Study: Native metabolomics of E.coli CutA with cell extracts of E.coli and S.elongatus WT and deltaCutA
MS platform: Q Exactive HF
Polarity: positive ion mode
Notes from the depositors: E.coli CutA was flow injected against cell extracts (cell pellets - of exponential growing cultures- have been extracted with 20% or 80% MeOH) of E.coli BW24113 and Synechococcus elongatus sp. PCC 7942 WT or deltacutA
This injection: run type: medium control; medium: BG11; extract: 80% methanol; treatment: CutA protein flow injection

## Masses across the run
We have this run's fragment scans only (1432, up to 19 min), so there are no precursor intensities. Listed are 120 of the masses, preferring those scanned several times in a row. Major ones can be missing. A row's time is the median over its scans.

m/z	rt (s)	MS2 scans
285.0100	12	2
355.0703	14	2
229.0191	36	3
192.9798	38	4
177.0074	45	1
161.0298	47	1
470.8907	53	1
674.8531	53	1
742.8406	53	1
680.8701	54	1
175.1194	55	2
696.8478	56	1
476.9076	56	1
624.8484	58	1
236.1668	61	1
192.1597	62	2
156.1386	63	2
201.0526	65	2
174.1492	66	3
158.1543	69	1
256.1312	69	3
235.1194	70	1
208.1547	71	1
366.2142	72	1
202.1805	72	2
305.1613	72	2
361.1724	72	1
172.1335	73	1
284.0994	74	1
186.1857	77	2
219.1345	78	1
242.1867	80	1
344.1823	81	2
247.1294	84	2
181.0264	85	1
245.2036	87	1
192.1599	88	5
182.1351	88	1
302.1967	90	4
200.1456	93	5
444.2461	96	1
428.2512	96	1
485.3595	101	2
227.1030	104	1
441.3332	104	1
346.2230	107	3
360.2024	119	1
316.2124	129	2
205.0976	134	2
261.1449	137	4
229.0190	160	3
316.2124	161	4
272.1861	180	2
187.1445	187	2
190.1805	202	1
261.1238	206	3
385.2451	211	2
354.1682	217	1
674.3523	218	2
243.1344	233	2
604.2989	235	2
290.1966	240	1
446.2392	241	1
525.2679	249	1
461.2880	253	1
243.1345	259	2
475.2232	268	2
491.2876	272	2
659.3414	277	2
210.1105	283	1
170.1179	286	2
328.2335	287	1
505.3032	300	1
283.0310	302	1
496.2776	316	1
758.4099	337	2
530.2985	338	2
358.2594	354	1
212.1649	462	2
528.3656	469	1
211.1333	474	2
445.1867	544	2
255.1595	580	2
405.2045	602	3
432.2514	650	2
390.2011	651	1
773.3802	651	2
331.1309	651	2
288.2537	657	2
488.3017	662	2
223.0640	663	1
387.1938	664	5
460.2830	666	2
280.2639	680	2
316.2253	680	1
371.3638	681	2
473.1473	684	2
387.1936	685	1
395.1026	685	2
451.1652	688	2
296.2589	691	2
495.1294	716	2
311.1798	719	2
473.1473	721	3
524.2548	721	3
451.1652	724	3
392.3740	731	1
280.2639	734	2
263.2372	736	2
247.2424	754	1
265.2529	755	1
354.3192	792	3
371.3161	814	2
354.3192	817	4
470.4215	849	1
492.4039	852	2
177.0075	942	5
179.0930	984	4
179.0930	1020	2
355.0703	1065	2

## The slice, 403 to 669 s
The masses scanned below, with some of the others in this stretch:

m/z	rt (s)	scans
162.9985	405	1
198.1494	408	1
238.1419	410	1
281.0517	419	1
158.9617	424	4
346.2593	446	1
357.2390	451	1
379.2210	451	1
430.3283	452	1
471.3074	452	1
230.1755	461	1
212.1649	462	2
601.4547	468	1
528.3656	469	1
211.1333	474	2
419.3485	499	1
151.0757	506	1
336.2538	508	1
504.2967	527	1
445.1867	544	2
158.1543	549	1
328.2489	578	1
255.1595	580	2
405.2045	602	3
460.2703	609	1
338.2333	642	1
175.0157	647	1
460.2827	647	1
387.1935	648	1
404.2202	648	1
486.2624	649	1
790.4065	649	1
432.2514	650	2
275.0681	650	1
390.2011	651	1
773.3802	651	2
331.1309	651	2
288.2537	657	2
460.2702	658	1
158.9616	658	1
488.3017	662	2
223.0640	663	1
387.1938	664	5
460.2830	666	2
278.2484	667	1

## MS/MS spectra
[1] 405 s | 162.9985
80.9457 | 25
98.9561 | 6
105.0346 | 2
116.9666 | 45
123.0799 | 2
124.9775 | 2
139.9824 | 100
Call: Reads as inorganic or metal-containing ion.

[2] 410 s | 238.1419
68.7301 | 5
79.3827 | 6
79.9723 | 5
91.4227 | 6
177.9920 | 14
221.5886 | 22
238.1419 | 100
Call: Composition C11H21NNaO3+; not identified further. This ion alone may not settle the call.

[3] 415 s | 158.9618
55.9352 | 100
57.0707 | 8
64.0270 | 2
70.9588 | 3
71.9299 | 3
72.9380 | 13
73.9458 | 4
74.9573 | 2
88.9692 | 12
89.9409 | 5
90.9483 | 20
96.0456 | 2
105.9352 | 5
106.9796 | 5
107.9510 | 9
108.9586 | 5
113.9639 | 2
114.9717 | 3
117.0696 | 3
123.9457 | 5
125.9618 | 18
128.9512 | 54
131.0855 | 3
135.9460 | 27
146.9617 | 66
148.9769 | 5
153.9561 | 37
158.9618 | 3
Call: Reads as salt cluster ion.

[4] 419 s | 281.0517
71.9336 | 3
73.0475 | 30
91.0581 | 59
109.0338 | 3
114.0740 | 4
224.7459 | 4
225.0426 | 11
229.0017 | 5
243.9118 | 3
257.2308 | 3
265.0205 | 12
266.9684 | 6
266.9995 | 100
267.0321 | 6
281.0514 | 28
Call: Reads as siloxane background ion.

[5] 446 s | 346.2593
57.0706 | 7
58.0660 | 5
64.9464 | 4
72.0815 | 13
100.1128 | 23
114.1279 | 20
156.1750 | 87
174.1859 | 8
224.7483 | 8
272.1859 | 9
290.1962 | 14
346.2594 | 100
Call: Ion C18H36NO5+, likely [M+H]+ of C18H35NO5; structure open. Class: Carboxylic acids and derivatives.
Peak formulas, by exact mass:
346.2594: precursor
272.1859: C14H26NO4+ loss of C4H10O
174.1859: C10H24NO+
156.1750: C10H22N+
114.1279: C7H16N+
100.1128: C6H14N+
72.0815: C4H10N+
58.0660: C3H8N+
57.0706: C4H9+

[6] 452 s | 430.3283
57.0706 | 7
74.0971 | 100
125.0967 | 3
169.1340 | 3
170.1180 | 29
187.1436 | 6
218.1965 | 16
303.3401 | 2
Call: Formula candidates: C22H44N3O5+, score 0.65. Top candidate: [M+H]+ of C22H43N3O5. If C22H44N3O5+: assigned ions: 170.1180 C9H16NO2+, 74.0971 C4H12N+, 57.0706 C4H9+. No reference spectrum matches.

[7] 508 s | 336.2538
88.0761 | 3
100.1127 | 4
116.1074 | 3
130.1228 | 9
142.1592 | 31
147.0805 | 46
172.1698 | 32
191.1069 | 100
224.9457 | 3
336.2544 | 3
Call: Composition C20H34NO3+; not identified further.
Peak formulas, by exact mass:
336.2544: precursor
191.1069: C12H15O2+
172.1698: C10H22NO+
147.0805: C10H11O+
142.1592: C9H20N+
130.1228: C7H16NO+
100.1127: C6H14N+

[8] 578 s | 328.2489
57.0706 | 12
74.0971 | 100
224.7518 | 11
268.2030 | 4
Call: Composition C18H34NO4+; not identified further.
Peak formulas, by exact mass:
74.0971: C4H12N+
57.0706: C4H9+

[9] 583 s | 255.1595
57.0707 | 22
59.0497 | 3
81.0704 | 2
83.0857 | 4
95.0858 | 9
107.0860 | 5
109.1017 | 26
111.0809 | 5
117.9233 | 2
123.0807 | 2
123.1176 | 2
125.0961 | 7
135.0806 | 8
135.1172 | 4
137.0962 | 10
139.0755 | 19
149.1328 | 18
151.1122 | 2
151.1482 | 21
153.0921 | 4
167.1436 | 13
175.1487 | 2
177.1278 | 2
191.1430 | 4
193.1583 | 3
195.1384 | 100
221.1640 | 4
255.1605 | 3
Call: Ion C14H23O4+, likely [M+H]+ of C14H22O4; structure open.
Peak formulas, by exact mass:
255.1605: precursor
195.1384: C12H19O2+ loss of C2H4O2
191.1430: C13H19O+ loss of CH2O2 + H2O
167.1436: C11H19O+ loss of C3H4O3
153.0921: C9H13O2+
151.1482: C11H19+
149.1328: C11H17+
139.0755: C8H11O2+
137.0962: C9H13O+
135.0806: C9H11O+
125.0961: C8H13O+
111.0809: C7H11O+
109.1017: C8H13+
107.0860: C8H11+
95.0858: C7H11+
57.0707: C4H9+

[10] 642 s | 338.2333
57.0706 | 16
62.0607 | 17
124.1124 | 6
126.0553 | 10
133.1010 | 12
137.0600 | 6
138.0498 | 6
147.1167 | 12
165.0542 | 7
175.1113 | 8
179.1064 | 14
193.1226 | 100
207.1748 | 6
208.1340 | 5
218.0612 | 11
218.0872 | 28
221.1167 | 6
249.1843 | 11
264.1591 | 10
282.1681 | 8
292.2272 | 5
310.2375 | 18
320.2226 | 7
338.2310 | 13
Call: Composition C19H32NO4+; not identified further.
Peak formulas, by exact mass:
338.2310: precursor
320.2226: C19H30NO3+ loss of H2O
292.2272: C18H30NO2+ loss of CH2O2
208.1340: C12H18NO2+
207.1748: C14H23O+
193.1226: C12H17O2+
179.1064: C11H15O2+
147.1167: C11H15+
137.0600: C8H9O2+
133.1010: C10H13+
126.0553: C6H8NO2+
124.1124: C8H14N+
62.0607: C2H8NO+
57.0706: C4H9+

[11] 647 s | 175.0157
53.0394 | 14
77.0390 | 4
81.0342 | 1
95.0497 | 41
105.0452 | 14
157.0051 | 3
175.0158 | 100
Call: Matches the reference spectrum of Phenylphosphoric acid. Formula C6H7O4P, ion [M+H]+, structure O=P(O)(O)Oc1ccccc1.
Peak formulas, by exact mass:
175.0158: precursor
157.0051: C6H6O3P+ loss of H2O
95.0497: C6H7O+ (*Oc1ccccc1)
77.0390: C6H5+ phenyl
53.0394: C4H5+

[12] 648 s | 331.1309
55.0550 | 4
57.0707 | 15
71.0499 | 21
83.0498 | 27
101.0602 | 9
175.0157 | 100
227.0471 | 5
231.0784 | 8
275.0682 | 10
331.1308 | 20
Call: Fragments with one fitting formula: 101.0602 C5H9O2+, 83.0498 C5H7O+. Formula candidates: C15H24O6P+, score 0.47; C20H20NaO3+, score 0.15. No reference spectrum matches.

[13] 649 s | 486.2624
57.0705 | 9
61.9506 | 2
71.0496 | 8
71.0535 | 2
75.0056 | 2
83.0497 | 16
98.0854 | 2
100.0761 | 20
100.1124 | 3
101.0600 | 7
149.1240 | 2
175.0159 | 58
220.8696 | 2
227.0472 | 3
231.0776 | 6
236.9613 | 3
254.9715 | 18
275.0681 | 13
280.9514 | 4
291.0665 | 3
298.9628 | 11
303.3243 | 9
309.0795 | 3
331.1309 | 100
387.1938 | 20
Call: Formula candidates: C24H41NO7P+, score 0.67. Top candidate: [M+H]+ of C24H40NO7P. If C24H41NO7P+: assigned product ions: 387.1938 C19H32O6P+, 331.1309 C15H24O6P+, 275.0681 C11H16O6P+, 175.0159 C6H8O4P+, 101.0600 C5H9O2+, 100.0761 C5H10NO+, 83.0497 C5H7O+, 71.0496 C4H7O+, 57.0705 C4H9+. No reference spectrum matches.

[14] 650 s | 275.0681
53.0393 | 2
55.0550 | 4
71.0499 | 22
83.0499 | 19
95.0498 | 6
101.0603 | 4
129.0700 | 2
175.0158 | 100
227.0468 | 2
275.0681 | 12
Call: Ion formula probably C11H16O6P+.
Peak formulas, by exact mass:
275.0681: precursor
175.0158: C6H8O4P+
101.0603: C5H9O2+
95.0498: C6H7O+
83.0499: C5H7O+
71.0499: C4H7O+
55.0550: C4H7+
Ranked candidates:
14% O=P1(Oc2ccccc2)OCC(CO)(CO)CO1 as [M+H]+ (in silico)
4% O=P(O)(OCC(CO)(CO)CO)Oc1ccccc1 as [M+H-H2O]+
82% none of these

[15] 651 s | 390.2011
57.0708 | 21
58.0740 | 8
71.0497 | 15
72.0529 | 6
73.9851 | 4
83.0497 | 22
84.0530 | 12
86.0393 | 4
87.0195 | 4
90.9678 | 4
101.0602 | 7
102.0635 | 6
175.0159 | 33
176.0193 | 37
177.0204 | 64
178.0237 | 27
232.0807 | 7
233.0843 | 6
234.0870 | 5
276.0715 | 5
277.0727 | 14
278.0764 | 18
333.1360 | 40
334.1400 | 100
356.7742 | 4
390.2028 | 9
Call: Precursor loses C4H8 to 334.1400. Fragments with one fitting formula: 101.0602 C5H9O2+, 83.0497 C5H7O+, 71.0497 C4H7O+. No formula scored well. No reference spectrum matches.

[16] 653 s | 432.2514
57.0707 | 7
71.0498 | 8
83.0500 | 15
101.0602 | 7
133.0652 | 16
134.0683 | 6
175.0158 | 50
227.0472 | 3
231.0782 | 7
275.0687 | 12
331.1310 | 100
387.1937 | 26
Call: Precursor loses C2H7N to 387.1937. Fragments with one fitting formula: 101.0602 C5H9O2+, 71.0498 C4H7O+. Formula candidates: C21H39NO6P+, score 0.43. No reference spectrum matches.

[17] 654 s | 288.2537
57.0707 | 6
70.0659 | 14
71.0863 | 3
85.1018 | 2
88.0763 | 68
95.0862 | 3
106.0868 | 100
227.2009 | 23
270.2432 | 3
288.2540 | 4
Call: C16H33NO3, seen as [M+H]+. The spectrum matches Lauryl diethanolamide, CCCCCCCCCCCC(=O)N(CCO)CCO (MSI level 2). Chain isomers are possible. (Fatty Acyls).
Peak formulas, by exact mass:
288.2540: precursor
270.2432: C16H32NO2+ loss of H2O
227.2009: C14H27O2+ loss of C2H7NO
106.0868: C4H12NO2+
95.0862: C7H11+
88.0763: C4H10NO+
85.1018: C6H13+
71.0863: C5H11+
70.0659: C4H8N+
57.0707: C4H9+

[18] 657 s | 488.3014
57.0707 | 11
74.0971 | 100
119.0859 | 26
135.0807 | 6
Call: Formula candidates: C28H42NO6+, score 0.77. If C28H42NO6+: assigned ions: 135.0807 C9H11O+, 119.0859 C9H11+, 74.0971 C4H12N+, 57.0707 C4H9+. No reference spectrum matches.

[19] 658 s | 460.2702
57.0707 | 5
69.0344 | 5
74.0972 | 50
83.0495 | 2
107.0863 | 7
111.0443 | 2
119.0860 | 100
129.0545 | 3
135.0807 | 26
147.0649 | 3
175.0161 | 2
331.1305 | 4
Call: Fragments with one fitting formula: 135.0807 C9H11O+, 119.0860 C9H11+, 107.0863 C8H11+. No formula scored well. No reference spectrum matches.

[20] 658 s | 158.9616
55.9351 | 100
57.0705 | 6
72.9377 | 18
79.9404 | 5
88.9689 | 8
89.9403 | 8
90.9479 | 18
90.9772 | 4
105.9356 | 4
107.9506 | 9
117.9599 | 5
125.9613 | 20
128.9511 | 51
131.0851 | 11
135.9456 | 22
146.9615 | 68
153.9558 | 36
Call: Reads as salt cluster ion.

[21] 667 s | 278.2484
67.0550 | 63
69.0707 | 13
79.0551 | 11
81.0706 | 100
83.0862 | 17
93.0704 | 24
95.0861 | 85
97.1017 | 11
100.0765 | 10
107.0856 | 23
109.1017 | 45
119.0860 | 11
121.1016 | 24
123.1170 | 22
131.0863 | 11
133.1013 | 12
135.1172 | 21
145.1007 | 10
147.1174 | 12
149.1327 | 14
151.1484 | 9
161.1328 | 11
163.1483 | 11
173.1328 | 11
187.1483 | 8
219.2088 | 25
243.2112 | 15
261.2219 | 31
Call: Composition C18H32NO+; not identified further.
Peak formulas, by exact mass:
261.2219: C18H29O+ loss of NH3
243.2112: C18H27+ loss of H2O + NH3
163.1483: C12H19+
161.1328: C12H17+
151.1484: C11H19+
149.1327: C11H17+
147.1174: C11H15+
145.1007: C11H13+
135.1172: C10H15+
133.1013: C10H13+
131.0863: C10H11+
123.1170: C9H15+
121.1016: C9H13+
119.0860: C9H11+
109.1017: C8H13+
107.0856: C8H11+
100.0765: C5H10NO+
97.1017: C7H13+
95.0861: C7H11+
93.0704: C7H9+
83.0862: C6H11+
81.0706: C6H9+
79.0551: C6H7+
69.0707: C5H9+
67.0550: C5H7+

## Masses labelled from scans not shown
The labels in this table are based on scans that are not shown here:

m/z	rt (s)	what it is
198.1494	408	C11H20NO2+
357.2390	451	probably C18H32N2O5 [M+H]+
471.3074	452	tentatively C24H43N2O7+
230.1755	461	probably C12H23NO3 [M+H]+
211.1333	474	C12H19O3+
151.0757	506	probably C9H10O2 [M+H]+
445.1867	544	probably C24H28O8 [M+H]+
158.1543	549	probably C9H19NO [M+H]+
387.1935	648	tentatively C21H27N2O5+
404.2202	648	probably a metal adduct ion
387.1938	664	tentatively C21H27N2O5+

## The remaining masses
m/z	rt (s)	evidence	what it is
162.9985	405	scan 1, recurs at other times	probably an inorganic or metal-containing ion (perhaps background, or a peak's tail)
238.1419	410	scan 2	probably C11H21NNaO3+
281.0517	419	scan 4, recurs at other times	probably a siloxane background ion (perhaps background, or a peak's tail)
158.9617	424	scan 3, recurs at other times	probably a salt cluster ion (perhaps background, or a peak's tail)
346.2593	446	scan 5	probably C18H35NO5 [M+H]+
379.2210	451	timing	probably [M+Na]+ of the molecule that gives 357.2390 (C18H32N2O5)
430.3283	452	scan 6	unassigned
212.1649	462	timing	probably [M+H-H2O]+ of the molecule that gives 230.1755 (C12H23NO3)
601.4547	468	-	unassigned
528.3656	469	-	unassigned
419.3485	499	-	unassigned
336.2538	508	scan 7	C20H34NO3+
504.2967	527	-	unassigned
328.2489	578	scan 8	C18H34NO4+
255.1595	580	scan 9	probably C14H22O4 [M+H]+
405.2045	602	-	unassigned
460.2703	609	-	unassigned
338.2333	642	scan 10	C19H32NO4+
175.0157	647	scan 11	putatively Phenylphosphoric acid, C6H7O4P [M+H]+
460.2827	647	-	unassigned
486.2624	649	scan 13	unassigned
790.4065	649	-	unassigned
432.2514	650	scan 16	unassigned
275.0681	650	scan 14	tentatively C11H16O6P+
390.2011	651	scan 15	unassigned
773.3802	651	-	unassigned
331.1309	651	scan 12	unassigned
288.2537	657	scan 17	putatively Lauryl diethanolamide or an isomer, C16H33NO3 [M+H]+, usually a lab contaminant
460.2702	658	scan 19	unassigned
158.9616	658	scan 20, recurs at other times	probably a salt cluster ion (perhaps background, or a peak's tail)
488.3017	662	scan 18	unassigned
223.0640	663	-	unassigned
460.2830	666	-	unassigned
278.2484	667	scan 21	C18H32NO+

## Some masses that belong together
- At 451 s, 2 masses probably come from one molecule, C18H32N2O5: 357.2390 [M+H]+ and 379.2210 [M+Na]+.
- At 461 s, 2 masses probably come from one molecule, C12H23NO3: 230.1755 [M+H]+ and 212.1649 [M+H-H2O]+.